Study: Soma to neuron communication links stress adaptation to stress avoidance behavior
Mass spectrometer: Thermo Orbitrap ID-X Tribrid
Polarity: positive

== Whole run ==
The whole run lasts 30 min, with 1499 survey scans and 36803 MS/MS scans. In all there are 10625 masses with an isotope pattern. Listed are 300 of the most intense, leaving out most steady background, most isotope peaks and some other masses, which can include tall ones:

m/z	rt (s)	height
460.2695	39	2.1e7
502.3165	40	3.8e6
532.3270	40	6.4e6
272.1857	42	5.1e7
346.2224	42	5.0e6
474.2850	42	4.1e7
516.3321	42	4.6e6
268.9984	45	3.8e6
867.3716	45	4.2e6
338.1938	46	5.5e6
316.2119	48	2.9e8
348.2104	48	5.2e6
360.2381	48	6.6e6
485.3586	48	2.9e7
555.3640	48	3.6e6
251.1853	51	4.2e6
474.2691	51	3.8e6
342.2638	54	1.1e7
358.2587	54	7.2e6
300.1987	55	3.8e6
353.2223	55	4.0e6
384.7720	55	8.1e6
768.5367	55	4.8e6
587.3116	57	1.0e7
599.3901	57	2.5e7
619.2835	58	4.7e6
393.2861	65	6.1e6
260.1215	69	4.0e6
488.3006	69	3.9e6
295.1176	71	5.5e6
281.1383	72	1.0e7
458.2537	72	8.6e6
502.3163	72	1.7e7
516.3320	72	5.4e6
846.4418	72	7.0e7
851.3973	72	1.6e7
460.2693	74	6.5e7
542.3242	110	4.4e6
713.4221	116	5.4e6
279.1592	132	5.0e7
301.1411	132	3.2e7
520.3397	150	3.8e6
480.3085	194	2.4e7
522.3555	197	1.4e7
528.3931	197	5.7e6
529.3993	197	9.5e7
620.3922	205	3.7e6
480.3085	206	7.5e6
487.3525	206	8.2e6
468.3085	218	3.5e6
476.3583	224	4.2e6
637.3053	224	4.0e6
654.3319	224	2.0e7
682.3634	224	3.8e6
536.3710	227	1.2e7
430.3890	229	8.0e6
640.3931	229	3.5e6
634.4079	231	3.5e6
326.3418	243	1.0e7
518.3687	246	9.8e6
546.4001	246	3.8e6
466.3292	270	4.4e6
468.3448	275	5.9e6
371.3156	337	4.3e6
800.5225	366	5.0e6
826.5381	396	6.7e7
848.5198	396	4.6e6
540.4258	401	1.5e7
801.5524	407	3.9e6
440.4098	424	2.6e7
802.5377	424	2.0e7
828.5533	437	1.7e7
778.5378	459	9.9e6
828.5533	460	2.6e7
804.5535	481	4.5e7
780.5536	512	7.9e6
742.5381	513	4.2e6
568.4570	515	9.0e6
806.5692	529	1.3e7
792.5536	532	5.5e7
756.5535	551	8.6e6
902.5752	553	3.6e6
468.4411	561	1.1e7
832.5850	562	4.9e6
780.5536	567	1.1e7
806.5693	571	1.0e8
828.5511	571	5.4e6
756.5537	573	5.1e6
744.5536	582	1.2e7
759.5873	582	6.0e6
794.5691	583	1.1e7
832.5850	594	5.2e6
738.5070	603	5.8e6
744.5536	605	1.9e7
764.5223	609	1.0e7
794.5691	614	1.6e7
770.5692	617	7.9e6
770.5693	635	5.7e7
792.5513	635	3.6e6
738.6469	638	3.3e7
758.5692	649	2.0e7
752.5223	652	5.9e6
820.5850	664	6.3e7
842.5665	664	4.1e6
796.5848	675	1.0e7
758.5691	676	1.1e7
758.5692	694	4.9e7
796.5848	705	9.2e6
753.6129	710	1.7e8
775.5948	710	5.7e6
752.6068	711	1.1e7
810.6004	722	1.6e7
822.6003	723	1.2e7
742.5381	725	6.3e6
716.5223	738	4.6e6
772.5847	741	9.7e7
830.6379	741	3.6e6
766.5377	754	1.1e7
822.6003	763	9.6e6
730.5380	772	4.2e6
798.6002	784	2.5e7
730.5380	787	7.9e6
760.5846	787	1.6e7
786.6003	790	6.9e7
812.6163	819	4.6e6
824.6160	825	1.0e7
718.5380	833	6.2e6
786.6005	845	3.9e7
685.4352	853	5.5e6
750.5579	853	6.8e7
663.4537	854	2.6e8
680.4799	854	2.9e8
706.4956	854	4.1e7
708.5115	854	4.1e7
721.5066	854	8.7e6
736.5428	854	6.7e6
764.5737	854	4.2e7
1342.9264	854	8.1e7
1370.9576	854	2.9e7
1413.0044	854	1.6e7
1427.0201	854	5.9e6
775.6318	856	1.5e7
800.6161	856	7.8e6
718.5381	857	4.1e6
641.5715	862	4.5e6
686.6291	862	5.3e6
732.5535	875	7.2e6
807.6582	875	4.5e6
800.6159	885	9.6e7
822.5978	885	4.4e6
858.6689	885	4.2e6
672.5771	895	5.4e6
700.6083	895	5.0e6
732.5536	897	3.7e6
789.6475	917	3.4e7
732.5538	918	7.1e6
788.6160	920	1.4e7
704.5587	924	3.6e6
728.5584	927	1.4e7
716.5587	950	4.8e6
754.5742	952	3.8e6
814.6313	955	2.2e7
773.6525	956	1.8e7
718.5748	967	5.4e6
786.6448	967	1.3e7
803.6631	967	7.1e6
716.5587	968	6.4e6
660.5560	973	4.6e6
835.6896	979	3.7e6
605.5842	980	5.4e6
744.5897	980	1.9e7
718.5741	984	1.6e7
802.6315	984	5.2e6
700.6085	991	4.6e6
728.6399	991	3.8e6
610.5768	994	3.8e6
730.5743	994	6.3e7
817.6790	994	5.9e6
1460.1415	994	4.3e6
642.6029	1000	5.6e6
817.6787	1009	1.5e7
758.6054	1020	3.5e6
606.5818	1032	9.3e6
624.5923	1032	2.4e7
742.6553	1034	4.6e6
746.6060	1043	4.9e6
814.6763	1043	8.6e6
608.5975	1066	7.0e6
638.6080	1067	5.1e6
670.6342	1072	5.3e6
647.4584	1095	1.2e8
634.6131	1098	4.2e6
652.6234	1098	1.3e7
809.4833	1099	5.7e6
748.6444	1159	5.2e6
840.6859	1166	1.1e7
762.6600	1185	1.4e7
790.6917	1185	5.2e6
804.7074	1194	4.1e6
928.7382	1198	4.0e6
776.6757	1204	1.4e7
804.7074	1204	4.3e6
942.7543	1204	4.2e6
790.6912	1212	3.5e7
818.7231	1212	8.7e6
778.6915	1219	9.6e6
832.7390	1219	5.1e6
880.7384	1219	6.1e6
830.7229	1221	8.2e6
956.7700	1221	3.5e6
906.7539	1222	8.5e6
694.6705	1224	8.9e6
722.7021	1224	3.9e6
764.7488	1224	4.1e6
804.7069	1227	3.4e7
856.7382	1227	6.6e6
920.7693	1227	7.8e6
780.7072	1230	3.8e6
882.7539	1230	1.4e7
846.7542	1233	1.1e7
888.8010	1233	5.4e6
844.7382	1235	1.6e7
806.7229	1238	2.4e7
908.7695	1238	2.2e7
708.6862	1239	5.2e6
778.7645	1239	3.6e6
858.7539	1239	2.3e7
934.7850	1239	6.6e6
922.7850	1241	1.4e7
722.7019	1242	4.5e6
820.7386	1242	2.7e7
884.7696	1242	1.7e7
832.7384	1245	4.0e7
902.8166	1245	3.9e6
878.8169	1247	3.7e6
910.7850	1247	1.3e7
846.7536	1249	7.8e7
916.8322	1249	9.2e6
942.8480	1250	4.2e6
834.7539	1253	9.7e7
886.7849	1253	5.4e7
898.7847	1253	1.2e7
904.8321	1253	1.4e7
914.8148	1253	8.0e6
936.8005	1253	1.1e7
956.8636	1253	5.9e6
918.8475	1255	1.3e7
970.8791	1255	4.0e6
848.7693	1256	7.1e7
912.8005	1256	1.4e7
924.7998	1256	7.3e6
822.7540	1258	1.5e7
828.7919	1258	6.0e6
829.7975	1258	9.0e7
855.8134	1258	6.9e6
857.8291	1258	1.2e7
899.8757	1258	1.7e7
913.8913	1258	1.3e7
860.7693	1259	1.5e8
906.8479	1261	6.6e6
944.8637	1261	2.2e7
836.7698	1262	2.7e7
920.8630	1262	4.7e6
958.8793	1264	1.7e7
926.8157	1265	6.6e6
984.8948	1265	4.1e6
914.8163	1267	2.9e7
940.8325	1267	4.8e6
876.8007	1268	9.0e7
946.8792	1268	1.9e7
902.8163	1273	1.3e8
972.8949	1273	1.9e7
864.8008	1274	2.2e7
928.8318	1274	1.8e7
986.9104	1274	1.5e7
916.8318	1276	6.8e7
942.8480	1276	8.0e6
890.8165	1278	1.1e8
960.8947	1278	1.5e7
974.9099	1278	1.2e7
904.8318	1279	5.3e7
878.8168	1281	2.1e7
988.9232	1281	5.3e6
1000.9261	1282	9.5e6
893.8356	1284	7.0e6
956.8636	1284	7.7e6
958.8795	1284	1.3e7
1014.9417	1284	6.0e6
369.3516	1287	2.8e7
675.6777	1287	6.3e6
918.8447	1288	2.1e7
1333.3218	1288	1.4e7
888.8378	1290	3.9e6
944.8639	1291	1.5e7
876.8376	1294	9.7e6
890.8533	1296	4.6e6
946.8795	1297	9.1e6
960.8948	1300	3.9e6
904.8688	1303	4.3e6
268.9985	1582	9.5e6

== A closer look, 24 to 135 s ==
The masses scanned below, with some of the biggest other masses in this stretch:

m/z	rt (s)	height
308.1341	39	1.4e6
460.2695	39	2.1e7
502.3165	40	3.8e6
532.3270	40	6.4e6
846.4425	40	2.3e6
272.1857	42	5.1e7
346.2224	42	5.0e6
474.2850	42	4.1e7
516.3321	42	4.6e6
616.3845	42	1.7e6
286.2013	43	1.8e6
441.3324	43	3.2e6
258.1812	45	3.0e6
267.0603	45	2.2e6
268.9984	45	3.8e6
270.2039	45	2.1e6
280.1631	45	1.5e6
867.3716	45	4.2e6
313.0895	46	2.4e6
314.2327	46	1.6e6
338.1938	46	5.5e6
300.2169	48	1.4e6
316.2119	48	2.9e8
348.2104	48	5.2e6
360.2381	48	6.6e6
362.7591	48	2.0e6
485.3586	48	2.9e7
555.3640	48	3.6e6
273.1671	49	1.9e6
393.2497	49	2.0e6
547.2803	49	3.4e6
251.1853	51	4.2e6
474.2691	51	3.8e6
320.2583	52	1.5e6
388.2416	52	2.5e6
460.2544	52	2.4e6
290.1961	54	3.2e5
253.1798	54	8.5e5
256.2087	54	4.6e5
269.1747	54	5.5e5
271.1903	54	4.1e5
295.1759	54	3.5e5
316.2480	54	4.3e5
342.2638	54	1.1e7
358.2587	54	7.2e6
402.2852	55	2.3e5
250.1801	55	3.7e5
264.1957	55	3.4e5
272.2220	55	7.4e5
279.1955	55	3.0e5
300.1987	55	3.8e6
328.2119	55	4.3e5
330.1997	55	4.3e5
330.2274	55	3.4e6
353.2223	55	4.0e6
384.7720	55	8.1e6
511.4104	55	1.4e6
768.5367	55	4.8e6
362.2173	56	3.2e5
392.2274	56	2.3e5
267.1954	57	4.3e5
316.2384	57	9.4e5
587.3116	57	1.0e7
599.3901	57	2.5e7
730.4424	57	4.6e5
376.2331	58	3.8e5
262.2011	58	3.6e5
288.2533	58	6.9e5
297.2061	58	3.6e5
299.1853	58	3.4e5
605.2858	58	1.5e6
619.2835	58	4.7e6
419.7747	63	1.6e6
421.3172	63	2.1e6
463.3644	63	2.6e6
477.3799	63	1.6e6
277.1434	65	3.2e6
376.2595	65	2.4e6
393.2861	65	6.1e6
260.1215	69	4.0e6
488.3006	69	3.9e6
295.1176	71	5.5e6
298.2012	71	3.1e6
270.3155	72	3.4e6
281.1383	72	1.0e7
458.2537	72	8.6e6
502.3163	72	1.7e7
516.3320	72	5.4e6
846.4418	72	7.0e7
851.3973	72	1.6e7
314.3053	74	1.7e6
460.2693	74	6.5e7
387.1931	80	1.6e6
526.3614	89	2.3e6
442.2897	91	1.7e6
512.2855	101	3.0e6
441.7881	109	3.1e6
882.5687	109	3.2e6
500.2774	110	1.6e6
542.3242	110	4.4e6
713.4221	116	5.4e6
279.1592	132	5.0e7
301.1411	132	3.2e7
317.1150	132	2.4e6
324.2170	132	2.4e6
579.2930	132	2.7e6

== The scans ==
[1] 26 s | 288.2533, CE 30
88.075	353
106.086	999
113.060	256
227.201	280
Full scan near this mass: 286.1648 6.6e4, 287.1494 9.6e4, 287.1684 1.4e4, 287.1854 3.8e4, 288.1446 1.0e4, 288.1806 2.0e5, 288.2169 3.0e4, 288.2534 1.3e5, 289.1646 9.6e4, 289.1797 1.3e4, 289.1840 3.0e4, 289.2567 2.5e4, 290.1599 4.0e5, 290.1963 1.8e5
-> Lauryl diethanolamide, CCCCCCCCCCCC(=O)N(CCO)CCO or a close isomer (C16H33NO3, [M+H]+). Class: Fatty Acyls.
Fragment ions: 88.075: C4H10NO+ | 106.086: C4H12NO2+ (loss of C12H22O) | 113.060: C6H9O2+
Candidates for C16H33NO3 [M+H]+, with the chance of each: Lauryl diethanolamide, CCCCCCCCCCCC(=O)N(CCO)CCO (0.16) | none of these (0.84)

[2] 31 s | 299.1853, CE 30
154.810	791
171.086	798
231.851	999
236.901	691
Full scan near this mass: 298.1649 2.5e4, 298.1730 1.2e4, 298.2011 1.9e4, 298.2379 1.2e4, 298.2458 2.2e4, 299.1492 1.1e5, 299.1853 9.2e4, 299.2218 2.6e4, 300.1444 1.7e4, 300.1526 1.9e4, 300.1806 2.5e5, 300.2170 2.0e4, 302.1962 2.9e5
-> Tentative composition C16H27O5+. Another ion of the same compound would help confirm this. Some main peaks are unassigned, so the spectrum may be mixed. The spectrum may be mixed.

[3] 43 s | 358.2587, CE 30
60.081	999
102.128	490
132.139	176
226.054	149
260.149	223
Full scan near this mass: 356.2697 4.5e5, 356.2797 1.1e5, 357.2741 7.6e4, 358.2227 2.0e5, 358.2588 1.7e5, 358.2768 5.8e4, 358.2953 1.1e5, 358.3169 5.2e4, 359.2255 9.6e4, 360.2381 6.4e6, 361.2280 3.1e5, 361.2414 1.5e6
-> Composition C19H36NO5+; not identified further.
Fragment ions: 60.081: C3H10N+ | 102.128: C6H16N+ | 132.139: C7H18NO+ | 260.149: C12H22NO5+ (loss of C7H14)

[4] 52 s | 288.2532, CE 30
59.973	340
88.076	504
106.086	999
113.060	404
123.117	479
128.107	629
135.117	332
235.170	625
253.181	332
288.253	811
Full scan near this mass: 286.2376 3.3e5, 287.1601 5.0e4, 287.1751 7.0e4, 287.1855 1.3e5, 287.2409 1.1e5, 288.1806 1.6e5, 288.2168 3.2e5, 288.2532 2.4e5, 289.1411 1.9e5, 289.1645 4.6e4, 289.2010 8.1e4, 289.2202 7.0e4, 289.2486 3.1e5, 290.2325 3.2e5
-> [M+H]+ of C16H33NO3; a weak lead is Lauryl diethanolamide, CCCCCCCCCCCC(=O)N(CCO)CCO or something close to it. The spectrum may be mixed.
Fragment ions: 88.076: C4H10NO+ | 106.086: C4H12NO2+ (loss of C12H22O) | 113.060: C6H9O2+ | 123.117: C9H15+ | 128.107: C7H14NO+ (loss of C9H20O2) | 135.117: C10H15+ | 288.253: C16H34NO3+ (precursor)
Candidates for C16H33NO3 [M+H]+, with the chance of each: Lauryl diethanolamide, CCCCCCCCCCCC(=O)N(CCO)CCO (0.47) | none of these (0.53)

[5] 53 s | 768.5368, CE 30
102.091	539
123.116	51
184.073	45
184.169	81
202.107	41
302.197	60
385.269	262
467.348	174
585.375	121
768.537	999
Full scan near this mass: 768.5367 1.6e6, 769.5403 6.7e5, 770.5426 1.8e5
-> By mass alone: 123.116 C9H15+, 102.091 C5H12NO+.

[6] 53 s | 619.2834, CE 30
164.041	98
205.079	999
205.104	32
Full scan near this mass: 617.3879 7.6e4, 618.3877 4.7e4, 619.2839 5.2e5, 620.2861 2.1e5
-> No confident match or formula.

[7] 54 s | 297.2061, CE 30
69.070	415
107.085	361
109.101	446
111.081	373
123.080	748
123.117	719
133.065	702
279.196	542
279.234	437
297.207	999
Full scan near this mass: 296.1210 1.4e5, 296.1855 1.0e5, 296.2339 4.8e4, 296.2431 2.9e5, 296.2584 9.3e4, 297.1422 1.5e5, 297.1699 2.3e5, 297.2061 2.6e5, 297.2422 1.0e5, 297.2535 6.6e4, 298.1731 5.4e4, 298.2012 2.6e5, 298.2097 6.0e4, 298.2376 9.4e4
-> Tentative composition C17H29O4+. The spectrum may be mixed.
Fragment ions: 69.070: C5H9+ | 107.085: C8H11+ (loss of C9H18O4) | 109.101: C8H13+ (loss of C9H16O4) | 111.081: C7H11O+ (loss of C10H18O3) | 123.080: C8H11O+ (loss of C9H18O3) | 123.117: C9H15+ (loss of C8H14O4) | 133.065: C9H9O+ | 297.207: C17H29O4+ (precursor)
Candidates for C17H28O4 [M+H]+, with the chance of each: 10-Deoxymethynolide, CCC1OC(=O)C(C)C(O)C(C)CC(C)C(=O)C=CC1C (0.12) | Scopranone C, CC=C(CC)C1=C(CC(CC)CC)C(=O)C(O)(C(C)O)O1 (0.04) | none of these (0.84)

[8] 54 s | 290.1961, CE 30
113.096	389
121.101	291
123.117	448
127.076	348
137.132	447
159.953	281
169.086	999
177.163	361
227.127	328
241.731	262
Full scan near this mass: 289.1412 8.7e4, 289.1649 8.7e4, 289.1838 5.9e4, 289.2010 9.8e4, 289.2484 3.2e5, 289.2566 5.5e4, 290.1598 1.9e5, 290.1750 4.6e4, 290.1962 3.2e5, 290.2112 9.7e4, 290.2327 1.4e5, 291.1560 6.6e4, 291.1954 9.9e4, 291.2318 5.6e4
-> Likely formula C14H24O5 ([M+NH4]+, ion C14H28NO5+). A better scan would help confirm this. The spectrum may be mixed.
Fragment ions: 113.096: C7H13O+ (loss of C7H15NO4) | 121.101: C9H13+ | 123.117: C9H15+ (loss of C5H13NO5) | 127.076: C7H11O2+ (loss of C7H17NO3) | 137.132: C10H17+ (loss of C4H11NO5) | 177.163: C13H21+ | 227.127: C12H19O4+

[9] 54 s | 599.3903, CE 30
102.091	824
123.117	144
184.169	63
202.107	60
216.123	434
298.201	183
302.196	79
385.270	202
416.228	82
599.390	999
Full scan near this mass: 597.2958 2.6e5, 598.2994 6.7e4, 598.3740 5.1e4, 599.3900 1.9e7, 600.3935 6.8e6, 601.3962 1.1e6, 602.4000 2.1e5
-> Candidate ion formulas, none certain: C31H55N2O9+ 0.54. If C31H55N2O9+: fragment formulas: 416.228 C20H34NO8+, 385.270 C20H37N2O5+, 302.196 C15H28NO5+, 298.201 C16H28NO4+, 216.123 C10H18NO4+, 202.107 C9H16NO4+, 184.169 C11H22NO+, 123.117 C9H15+, 102.091 C5H12NO+.

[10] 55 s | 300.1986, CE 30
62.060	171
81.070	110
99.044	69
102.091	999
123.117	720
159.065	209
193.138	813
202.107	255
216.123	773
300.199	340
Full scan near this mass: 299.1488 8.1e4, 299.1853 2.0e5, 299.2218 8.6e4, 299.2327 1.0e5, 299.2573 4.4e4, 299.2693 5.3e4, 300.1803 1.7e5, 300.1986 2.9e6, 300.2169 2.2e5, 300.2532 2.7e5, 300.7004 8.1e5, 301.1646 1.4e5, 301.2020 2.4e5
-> Likely multiply charged ion. Another ion of the same compound would help confirm this.

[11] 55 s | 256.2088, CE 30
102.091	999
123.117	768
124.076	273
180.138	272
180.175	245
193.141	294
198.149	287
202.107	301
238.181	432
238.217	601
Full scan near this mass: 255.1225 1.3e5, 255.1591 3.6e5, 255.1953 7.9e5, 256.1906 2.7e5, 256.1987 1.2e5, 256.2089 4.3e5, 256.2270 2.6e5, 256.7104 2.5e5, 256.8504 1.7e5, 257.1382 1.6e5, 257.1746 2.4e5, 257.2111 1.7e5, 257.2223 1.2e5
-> By mass alone: 123.117 C9H15+. The spectrum may be mixed.

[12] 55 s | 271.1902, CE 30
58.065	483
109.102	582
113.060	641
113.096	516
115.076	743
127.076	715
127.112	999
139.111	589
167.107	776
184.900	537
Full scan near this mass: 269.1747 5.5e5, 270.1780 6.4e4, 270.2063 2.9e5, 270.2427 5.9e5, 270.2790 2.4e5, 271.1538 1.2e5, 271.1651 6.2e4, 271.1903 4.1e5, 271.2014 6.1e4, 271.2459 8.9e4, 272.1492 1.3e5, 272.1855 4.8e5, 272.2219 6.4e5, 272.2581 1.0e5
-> Tentative composition C15H27O4+.
Fragment ions: 109.102: C8H13+ (loss of C7H14O4) | 113.060: C6H9O2+ (loss of C9H18O2) | 113.096: C7H13O+ (loss of C8H14O3) | 115.076: C6H11O2+ (loss of C9H16O2) | 127.076: C7H11O2+ (loss of C8H16O2) | 127.112: C8H15O+ (loss of C7H12O3) | 139.111: C9H15O+ (loss of C6H12O3)

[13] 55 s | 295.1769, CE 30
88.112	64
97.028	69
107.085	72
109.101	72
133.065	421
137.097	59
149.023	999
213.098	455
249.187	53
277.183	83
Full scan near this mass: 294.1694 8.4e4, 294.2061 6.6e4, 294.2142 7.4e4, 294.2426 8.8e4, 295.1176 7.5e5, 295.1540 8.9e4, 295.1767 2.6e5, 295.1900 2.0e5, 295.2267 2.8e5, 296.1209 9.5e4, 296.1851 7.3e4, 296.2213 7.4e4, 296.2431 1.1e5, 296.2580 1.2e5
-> Candidate ion formulas, none certain: C14H23N4O3+ 0.23. By mass alone: 109.101 C8H13+, 107.085 C8H11+, 88.112 C5H14N+. The spectrum may be mixed.

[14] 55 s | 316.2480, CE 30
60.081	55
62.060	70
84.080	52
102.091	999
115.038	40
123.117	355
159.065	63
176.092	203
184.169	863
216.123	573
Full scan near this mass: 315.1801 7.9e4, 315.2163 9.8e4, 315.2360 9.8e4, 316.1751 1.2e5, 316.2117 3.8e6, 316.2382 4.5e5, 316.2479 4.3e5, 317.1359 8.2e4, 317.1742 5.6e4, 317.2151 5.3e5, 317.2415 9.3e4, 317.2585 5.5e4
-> Tentative composition C17H34NO4+. The spectrum may be mixed.
Fragment ions: 60.081: C3H10N+ | 62.060: C2H8NO+ | 84.080: C5H10N+ | 102.091: C5H12NO+ | 115.038: C5H7O3+ | 123.117: C9H15+ (loss of C8H19NO4) | 159.065: C7H11O4+ (loss of C10H23N) | 176.092: C7H14NO4+ (loss of C10H20) | 184.169: C11H22NO+ (loss of C6H12O3) | 216.123: C10H18NO4+ (loss of C7H16)

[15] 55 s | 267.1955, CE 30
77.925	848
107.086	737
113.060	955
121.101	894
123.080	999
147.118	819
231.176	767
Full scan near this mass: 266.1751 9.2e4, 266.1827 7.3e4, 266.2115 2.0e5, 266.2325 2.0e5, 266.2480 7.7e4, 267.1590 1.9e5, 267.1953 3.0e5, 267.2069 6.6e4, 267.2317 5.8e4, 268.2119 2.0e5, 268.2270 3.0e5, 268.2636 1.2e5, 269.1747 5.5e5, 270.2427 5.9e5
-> Tentative composition C16H27O3+. The spectrum may be mixed.
Fragment ions: 107.086: C8H11+ (loss of C8H16O3) | 113.060: C6H9O2+ (loss of C10H18O) | 121.101: C9H13+ (loss of C7H14O3) | 123.080: C8H11O+ (loss of C8H16O2)
Candidates, with the chance of each: Juvenile hormone III diol, COC(=O)C=C(C)CCC=C(C)CCC(O)C(C)(C)O as [M+H-H2O]+ (0.08) | (4-hydroxy-1-adamantyl)methyl 2-methylbutanoate, CCC(C)C(=O)OCC12CC3CC(C1)C(O)C(C3)C2 as [M+H]+ (0.03) | none of these (0.89)

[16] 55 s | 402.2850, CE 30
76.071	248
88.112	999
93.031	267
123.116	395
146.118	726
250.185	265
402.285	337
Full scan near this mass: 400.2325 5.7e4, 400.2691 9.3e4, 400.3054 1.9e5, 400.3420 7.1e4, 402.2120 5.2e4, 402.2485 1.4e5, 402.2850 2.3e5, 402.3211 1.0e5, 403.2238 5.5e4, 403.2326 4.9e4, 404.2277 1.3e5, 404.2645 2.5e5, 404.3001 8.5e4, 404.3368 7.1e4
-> By mass alone: 146.118 C7H16NO2+, 88.112 C5H14N+. The spectrum may be mixed.

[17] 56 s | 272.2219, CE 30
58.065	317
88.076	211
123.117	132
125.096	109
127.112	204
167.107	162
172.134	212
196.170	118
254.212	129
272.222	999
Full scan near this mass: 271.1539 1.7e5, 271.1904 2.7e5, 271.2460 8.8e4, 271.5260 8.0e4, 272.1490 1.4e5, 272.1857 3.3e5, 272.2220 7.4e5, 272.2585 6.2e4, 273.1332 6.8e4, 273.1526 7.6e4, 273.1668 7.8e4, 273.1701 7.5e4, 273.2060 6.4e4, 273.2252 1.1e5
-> Composition C15H30NO3+; not identified further.
Fragment ions: 123.117: C9H15+ (loss of C6H15NO3) | 125.096: C8H13O+ (loss of C7H17NO2) | 127.112: C8H15O+ (loss of C7H15NO2) | 172.134: C9H18NO2+ (loss of C6H12O) | 272.222: C15H30NO3+ (precursor)

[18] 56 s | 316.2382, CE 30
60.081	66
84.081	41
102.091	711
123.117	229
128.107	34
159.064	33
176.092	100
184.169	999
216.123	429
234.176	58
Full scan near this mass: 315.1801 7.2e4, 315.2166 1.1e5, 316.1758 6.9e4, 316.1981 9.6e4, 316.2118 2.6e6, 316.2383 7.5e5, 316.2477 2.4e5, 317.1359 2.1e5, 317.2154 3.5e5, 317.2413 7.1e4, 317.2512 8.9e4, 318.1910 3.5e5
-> By mass alone: 123.117 C9H15+, 102.091 C5H12NO+, 60.081 C3H10N+. The spectrum may be mixed.

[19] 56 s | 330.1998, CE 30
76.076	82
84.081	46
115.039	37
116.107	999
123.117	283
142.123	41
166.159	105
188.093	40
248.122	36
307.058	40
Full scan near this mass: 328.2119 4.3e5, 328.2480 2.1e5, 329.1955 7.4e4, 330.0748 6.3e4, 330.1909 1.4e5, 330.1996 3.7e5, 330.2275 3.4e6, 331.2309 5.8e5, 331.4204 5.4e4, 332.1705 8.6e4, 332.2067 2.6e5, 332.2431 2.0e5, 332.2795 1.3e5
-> By mass alone: 166.159 C11H20N+, 123.117 C9H15+, 116.107 C6H14NO+, 76.076 C3H10NO+. The spectrum may be mixed.

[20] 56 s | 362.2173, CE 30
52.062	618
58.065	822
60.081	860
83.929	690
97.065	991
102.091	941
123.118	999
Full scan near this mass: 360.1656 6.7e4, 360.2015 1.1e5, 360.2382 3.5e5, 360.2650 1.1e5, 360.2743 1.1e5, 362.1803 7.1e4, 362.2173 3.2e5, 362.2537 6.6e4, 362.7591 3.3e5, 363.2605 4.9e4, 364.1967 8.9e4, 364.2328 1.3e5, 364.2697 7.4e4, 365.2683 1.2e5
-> Composition C17H32NO7+; not identified further. A better scan would help confirm this. The spectrum may be mixed.
Fragment ions: 97.065: C6H9O+ | 123.118: C9H15+

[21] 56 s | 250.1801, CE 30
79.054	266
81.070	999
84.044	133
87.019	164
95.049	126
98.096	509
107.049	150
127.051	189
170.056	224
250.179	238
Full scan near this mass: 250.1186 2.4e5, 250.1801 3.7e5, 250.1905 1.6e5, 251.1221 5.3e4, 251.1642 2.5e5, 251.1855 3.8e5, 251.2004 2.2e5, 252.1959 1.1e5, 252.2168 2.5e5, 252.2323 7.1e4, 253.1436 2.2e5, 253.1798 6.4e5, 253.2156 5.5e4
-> By mass alone: 107.049 C7H7O+, 98.096 C6H12N+, 95.049 C6H7O+, 84.044 C4H6NO+, 81.070 C6H9+, 79.054 C6H7+. The spectrum may be mixed.

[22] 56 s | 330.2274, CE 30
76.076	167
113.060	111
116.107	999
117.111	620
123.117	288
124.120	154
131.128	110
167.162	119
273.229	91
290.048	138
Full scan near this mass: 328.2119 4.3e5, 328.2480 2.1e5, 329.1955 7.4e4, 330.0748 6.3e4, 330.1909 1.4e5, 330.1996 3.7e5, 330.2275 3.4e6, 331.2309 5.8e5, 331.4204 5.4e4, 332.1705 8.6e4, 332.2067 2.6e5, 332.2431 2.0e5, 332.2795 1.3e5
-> Tentative composition C17H32NO5+.
Fragment ions: 76.076: C3H10NO+ | 113.060: C6H9O2+ | 116.107: C6H14NO+ | 123.117: C9H15+

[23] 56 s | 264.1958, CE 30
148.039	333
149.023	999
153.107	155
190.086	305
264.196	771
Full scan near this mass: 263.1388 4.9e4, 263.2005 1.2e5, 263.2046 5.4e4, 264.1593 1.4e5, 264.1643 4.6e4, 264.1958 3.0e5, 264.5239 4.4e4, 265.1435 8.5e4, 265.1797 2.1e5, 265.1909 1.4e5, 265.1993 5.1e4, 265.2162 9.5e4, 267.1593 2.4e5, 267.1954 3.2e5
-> Tentative composition C16H26NO2+. A better scan would help confirm this. Some main peaks are unassigned, so the spectrum may be mixed.

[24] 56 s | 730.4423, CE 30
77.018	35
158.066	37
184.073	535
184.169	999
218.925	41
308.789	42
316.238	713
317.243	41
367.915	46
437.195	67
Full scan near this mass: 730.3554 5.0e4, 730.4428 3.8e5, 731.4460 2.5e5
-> Formula only (level 4): ion C41H65NO8P+; adduct uncertain.
Fragment ions: 184.073: C5H15NO4P+ | 184.169: C11H22NO+

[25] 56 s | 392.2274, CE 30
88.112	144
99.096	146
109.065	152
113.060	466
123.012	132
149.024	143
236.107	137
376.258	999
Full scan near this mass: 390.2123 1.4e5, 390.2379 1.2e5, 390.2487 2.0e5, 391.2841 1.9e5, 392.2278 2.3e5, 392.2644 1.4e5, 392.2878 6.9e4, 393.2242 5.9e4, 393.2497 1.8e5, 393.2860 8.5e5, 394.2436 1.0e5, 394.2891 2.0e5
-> By mass alone: 113.060 C6H9O2+, 88.112 C5H14N+.

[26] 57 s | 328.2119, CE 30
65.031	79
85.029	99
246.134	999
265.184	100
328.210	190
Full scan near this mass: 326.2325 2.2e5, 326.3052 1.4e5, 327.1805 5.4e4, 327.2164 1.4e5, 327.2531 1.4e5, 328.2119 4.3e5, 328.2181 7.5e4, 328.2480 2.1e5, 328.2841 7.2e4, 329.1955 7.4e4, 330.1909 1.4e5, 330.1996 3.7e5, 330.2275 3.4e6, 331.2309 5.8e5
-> Tentative composition C17H30NO5+. A better scan would help confirm this.
Fragment ions: 85.029: C4H5O2+ | 246.134: C11H20NO5+ (loss of C6H10) | 328.210: C17H30NO5+ (precursor)

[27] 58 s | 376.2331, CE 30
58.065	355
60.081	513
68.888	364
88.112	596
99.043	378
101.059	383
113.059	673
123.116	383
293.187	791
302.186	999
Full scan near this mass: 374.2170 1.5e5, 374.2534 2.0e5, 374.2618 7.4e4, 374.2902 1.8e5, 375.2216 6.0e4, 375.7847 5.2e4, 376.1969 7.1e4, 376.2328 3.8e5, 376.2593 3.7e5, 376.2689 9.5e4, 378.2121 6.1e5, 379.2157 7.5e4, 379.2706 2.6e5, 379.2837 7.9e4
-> Tentative composition C18H34NO7+. Another ion of the same compound would help confirm this. The spectrum may be mixed.
Fragment ions: 58.065: C3H8N+ | 60.081: C3H10N+ | 88.112: C5H14N+ | 99.043: C5H7O2+ | 101.059: C5H9O2+ | 113.059: C6H9O2+ | 123.116: C9H15+

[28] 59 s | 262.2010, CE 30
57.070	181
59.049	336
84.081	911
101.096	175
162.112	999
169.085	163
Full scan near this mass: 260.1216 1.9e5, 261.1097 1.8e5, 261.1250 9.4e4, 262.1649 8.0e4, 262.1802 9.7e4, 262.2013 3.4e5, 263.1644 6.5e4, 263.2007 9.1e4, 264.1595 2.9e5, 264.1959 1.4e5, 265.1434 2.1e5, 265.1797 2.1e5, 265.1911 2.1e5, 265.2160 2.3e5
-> Tentative composition C13H28NO4+.
Fragment ions: 57.070: C4H9+ | 59.049: C3H7O+ | 84.081: C5H10N+ (loss of C8H18O4) | 101.096: C6H13O+ (loss of C7H15NO3) | 162.112: C7H16NO3+ (loss of C6H12O)

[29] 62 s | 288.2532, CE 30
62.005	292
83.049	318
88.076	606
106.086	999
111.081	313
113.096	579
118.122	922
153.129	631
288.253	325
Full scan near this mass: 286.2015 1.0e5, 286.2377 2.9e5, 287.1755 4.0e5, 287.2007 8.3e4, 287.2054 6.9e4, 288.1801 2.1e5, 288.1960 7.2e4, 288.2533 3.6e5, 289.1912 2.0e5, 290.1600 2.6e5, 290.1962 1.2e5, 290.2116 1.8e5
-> Composition C16H34NO3+; not identified further.
Fragment ions: 83.049: C5H7O+ | 111.081: C7H11O+ | 113.096: C7H13O+ (loss of C9H21NO2) | 288.253: C16H34NO3+ (precursor)

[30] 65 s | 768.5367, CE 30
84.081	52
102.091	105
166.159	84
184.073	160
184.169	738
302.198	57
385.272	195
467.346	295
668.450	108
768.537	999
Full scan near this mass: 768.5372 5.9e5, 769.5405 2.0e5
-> Tentative composition C42H70N7O6+. Another ion of the same compound would help confirm this.
Fragment ions: 84.081: C5H10N+ | 102.091: C5H12NO+ | 166.159: C11H20N+ | 184.169: C11H22NO+ | 302.198: C16H24N5O+ | 467.346: C26H47N2O5+ | 768.537: C42H70N7O6+ (precursor)

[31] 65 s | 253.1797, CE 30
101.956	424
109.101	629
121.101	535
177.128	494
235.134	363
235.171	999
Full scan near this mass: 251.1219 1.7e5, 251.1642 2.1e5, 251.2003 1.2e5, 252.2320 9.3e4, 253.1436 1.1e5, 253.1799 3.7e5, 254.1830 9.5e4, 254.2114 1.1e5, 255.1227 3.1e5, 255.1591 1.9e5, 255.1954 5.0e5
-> Tentative composition C15H25O3+.

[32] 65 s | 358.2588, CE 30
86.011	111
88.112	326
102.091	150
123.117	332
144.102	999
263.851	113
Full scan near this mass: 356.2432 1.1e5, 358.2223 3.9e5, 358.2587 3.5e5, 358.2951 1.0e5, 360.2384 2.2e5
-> Tentative composition C19H36NO5+. A better scan would help confirm this. The spectrum may be mixed.
Fragment ions: 88.112: C5H14N+ | 102.091: C5H12NO+ | 123.117: C9H15+ | 144.102: C7H14NO2+

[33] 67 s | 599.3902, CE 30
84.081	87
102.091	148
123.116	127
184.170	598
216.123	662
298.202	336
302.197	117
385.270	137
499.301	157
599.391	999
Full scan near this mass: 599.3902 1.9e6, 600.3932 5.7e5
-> By mass alone: 123.116 C9H15+, 102.091 C5H12NO+, 84.081 C5H10N+.

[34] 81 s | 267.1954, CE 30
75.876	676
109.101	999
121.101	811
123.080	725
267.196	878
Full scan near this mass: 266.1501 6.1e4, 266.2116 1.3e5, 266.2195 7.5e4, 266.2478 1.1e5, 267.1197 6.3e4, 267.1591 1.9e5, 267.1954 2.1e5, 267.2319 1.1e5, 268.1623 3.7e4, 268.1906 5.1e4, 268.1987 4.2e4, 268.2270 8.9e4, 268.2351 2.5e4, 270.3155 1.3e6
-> Composition C16H27O3+; not identified further.
Fragment ions: 109.101: C8H13+ (loss of C8H14O3) | 121.101: C9H13+ (loss of C7H14O3) | 123.080: C8H11O+ (loss of C8H16O2) | 267.196: C16H27O3+ (precursor)
Candidates for C16H26O3 [M+H]+, with the chance of each: [(5Z)-3,6,10-trimethyl-2-oxoundeca-5,9-dien-3-yl] acetate, CC(=O)OC(C)(CC=C(C)CCC=C(C)C)C(C)=O (0.09) | 2-hydroxy-4,8,12-trimethyltrideca-3,7,11-trienoic acid, CC(C)=CCCC(C)=CCCC(C)=CC(O)C(=O)O (0.06) | methyl 2,2,5,9-tetramethyldec-8-en-3-yn-5-yl carbonate, COC(=O)OC(C)(C#CC(C)(C)C)CCC=C(C)C (0.04) | none of these (0.81)

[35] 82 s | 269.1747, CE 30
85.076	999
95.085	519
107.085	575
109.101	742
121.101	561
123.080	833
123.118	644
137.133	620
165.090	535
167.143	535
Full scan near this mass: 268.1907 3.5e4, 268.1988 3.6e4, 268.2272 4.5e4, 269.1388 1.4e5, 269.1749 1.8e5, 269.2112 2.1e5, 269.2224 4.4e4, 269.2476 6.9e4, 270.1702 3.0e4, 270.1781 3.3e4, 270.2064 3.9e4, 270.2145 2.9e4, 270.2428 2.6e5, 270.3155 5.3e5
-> Tentative composition C15H25O4+. The spectrum may be mixed.
Fragment ions: 95.085: C7H11+ (loss of C8H14O4) | 107.085: C8H11+ (loss of C7H14O4) | 109.101: C8H13+ (loss of C7H12O4) | 121.101: C9H13+ (loss of C6H12O4) | 123.080: C8H11O+ (loss of C7H14O3) | 137.133: C10H17+ (loss of C5H8O4) | 165.090: C10H13O2+ (loss of C5H12O2) | 167.143: C11H19O+ (loss of C4H6O3)

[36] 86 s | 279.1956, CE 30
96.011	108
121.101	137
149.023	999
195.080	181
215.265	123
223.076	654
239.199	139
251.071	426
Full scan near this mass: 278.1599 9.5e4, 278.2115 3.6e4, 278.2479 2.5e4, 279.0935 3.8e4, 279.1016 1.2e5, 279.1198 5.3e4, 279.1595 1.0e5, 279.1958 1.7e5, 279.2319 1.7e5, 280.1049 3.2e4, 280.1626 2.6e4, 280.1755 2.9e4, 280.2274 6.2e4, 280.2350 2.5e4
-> Composition C17H27O3+; not identified further. A better scan would help confirm this. The spectrum may be mixed.

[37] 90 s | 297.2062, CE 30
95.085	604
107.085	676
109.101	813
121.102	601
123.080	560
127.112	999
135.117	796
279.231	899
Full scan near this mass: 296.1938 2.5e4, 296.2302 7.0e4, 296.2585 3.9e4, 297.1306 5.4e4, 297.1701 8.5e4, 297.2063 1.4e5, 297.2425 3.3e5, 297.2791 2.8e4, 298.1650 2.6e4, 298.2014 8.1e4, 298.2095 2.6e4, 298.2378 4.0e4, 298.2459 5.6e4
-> Tentative composition C17H29O4+. The spectrum may be mixed.
Fragment ions: 95.085: C7H11+ | 107.085: C8H11+ (loss of C9H18O4) | 109.101: C8H13+ (loss of C9H16O4) | 121.102: C9H13+ (loss of C8H16O4) | 123.080: C8H11O+ (loss of C9H18O3) | 127.112: C8H15O+ (loss of C9H14O3) | 135.117: C10H15+ (loss of C7H14O4)
Candidates for C17H28O4 [M+H]+, with the chance of each: 10-Deoxymethynolide, CCC1OC(=O)C(C)C(O)C(C)CC(C)C(=O)C=CC1C (0.08) | CCC(C)C(=O)OCC(C)=CCCC(C)=CCOC(C)=O (0.04) | CCOC(=O)C(C)C(=O)CC(O)CC1CC=C(C)C1(C)C (0.03) | none of these (0.85)

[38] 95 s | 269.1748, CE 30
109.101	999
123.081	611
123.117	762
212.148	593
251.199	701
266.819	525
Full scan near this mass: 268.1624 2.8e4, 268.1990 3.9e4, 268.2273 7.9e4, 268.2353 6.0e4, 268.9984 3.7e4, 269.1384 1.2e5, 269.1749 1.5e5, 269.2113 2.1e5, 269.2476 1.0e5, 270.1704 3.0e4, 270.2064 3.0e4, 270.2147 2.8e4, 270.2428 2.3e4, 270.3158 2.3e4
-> Tentative composition C15H25O4+. The spectrum may be mixed.
Fragment ions: 109.101: C8H13+ (loss of C7H12O4) | 123.081: C8H11O+ (loss of C7H14O3) | 123.117: C9H15+ (loss of C6H10O4)

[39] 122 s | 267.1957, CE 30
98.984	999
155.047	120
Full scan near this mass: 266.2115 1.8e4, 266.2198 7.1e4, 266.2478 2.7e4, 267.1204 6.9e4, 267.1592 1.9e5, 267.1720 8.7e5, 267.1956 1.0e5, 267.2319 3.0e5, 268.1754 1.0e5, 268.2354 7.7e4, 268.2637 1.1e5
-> Composition C16H27O3+; not identified further. A better scan would help confirm this. Some main peaks are unassigned, so the spectrum may be mixed. The spectrum may be mixed.

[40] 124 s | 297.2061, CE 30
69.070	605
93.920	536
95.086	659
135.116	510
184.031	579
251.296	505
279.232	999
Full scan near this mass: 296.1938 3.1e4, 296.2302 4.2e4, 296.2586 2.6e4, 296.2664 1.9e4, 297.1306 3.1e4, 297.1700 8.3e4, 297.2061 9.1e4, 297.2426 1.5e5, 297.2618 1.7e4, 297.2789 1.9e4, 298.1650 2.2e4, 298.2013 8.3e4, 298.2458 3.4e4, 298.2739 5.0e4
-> Tentative composition C17H29O4+. A better scan would help confirm this. Some main peaks are unassigned, so the spectrum may be mixed. The spectrum may be mixed.

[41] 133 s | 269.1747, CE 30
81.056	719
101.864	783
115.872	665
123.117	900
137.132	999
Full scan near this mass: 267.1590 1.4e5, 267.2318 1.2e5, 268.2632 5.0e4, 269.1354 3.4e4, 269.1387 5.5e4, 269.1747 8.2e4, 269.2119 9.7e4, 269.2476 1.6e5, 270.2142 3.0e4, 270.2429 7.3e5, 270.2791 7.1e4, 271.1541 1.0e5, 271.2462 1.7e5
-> Tentative composition C15H25O4+. Some main peaks are unassigned, so the spectrum may be mixed. The spectrum may be mixed.

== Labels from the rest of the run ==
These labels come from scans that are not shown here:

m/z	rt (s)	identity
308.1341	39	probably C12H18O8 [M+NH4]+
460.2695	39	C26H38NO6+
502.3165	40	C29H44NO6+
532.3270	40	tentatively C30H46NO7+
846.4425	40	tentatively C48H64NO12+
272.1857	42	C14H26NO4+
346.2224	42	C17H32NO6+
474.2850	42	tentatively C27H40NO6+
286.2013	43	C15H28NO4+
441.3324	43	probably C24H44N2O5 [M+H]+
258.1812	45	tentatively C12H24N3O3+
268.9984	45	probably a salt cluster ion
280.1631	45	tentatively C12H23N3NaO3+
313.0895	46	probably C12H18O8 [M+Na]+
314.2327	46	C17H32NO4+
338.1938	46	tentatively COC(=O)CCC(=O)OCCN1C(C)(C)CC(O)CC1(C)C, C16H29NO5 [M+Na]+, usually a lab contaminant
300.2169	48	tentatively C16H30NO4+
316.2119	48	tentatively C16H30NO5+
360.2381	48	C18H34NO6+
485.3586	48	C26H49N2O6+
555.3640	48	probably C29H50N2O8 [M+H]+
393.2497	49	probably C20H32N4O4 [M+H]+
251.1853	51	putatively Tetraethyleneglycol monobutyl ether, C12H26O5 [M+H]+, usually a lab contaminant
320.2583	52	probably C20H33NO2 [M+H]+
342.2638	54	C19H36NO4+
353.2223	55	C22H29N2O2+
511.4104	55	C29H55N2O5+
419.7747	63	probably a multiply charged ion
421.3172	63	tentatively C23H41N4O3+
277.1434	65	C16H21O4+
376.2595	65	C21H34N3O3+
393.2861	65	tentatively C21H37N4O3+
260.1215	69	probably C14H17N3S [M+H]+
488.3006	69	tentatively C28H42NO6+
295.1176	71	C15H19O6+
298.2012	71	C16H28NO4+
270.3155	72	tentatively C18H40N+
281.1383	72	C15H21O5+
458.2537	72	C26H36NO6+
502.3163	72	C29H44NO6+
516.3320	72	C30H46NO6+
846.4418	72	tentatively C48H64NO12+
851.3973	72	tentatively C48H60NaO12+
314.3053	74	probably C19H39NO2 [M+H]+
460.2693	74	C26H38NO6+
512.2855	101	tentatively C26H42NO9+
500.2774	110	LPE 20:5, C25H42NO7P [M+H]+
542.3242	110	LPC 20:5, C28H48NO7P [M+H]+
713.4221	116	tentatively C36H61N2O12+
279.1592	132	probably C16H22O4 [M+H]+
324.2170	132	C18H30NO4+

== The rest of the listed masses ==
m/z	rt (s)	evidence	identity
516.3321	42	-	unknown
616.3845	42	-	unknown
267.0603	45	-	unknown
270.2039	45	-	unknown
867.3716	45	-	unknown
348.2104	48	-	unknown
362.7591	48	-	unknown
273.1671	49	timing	probably [M+Na]+ of the molecule that gives 251.1853 (putatively Tetraethyleneglycol monobutyl ether), usually a lab contaminant
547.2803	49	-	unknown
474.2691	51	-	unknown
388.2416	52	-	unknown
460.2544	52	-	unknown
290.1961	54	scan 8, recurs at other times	probably C14H24O5 [M+NH4]+ (the spectrum may be mixed) (perhaps background, or a peak's tail)
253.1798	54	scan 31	tentatively C15H25O3+
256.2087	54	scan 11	unknown
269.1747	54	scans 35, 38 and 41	tentatively C15H25O4+ (the spectrum may be mixed)
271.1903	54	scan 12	tentatively C15H27O4+
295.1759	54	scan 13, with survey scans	probably an isotope peak of 294.1699
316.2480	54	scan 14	tentatively C17H34NO4+ (the spectrum may be mixed)
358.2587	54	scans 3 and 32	C19H36NO5+
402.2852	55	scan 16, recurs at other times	unknown (perhaps background, or a peak's tail)
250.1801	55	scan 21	unknown
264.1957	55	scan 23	tentatively C16H26NO2+ (the spectrum may be mixed)
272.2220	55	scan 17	C15H30NO3+
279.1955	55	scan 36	probably C17H27O3+ (the spectrum may be mixed)
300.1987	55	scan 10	probably a multiply charged ion
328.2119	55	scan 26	tentatively C17H30NO5+
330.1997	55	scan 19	unknown
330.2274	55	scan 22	tentatively C17H32NO5+
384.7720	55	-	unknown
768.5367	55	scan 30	tentatively C42H70N7O6+
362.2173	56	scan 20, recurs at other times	probably C17H32NO7+ (the spectrum may be mixed) (perhaps background, or a peak's tail)
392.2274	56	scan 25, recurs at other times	unknown (perhaps background, or a peak's tail)
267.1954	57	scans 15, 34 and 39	tentatively C16H27O3+ (the spectrum may be mixed)
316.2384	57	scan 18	unknown
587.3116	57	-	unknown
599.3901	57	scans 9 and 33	unknown
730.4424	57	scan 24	C41H65NO8P+
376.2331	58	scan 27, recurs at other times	tentatively C18H34NO7+ (the spectrum may be mixed) (perhaps background, or a peak's tail)
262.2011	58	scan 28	tentatively C13H28NO4+
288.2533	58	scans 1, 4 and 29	Lauryl diethanolamide or an isomer, C16H33NO3 [M+H]+, usually a lab contaminant
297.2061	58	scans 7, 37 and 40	tentatively C17H29O4+ (the spectrum may be mixed)
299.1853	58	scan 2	tentatively C16H27O5+ (the spectrum may be mixed)
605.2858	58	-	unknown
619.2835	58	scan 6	unknown
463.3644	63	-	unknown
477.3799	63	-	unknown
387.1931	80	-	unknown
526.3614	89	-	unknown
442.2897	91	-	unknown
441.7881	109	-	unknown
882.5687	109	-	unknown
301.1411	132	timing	probably [M+Na]+ of the molecule that gives 279.1592 (C16H22O4)
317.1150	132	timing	probably [M+K]+ of the molecule that gives 279.1592 (C16H22O4)
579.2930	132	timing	probably [2M+Na]+ of the molecule that gives 279.1592 (C16H22O4)

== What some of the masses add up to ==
- At 51 s, 2 masses probably come from one molecule, putatively Tetraethyleneglycol monobutyl ether (C12H26O5), usually a lab contaminant: 251.1853 [M+H]+ and 273.1671 [M+Na]+.
- At 132 s, 4 masses probably come from one molecule, C16H22O4: 279.1592 [M+H]+, 301.1411 [M+Na]+, 317.1150 [M+K]+ and 579.2930 [2M+Na]+.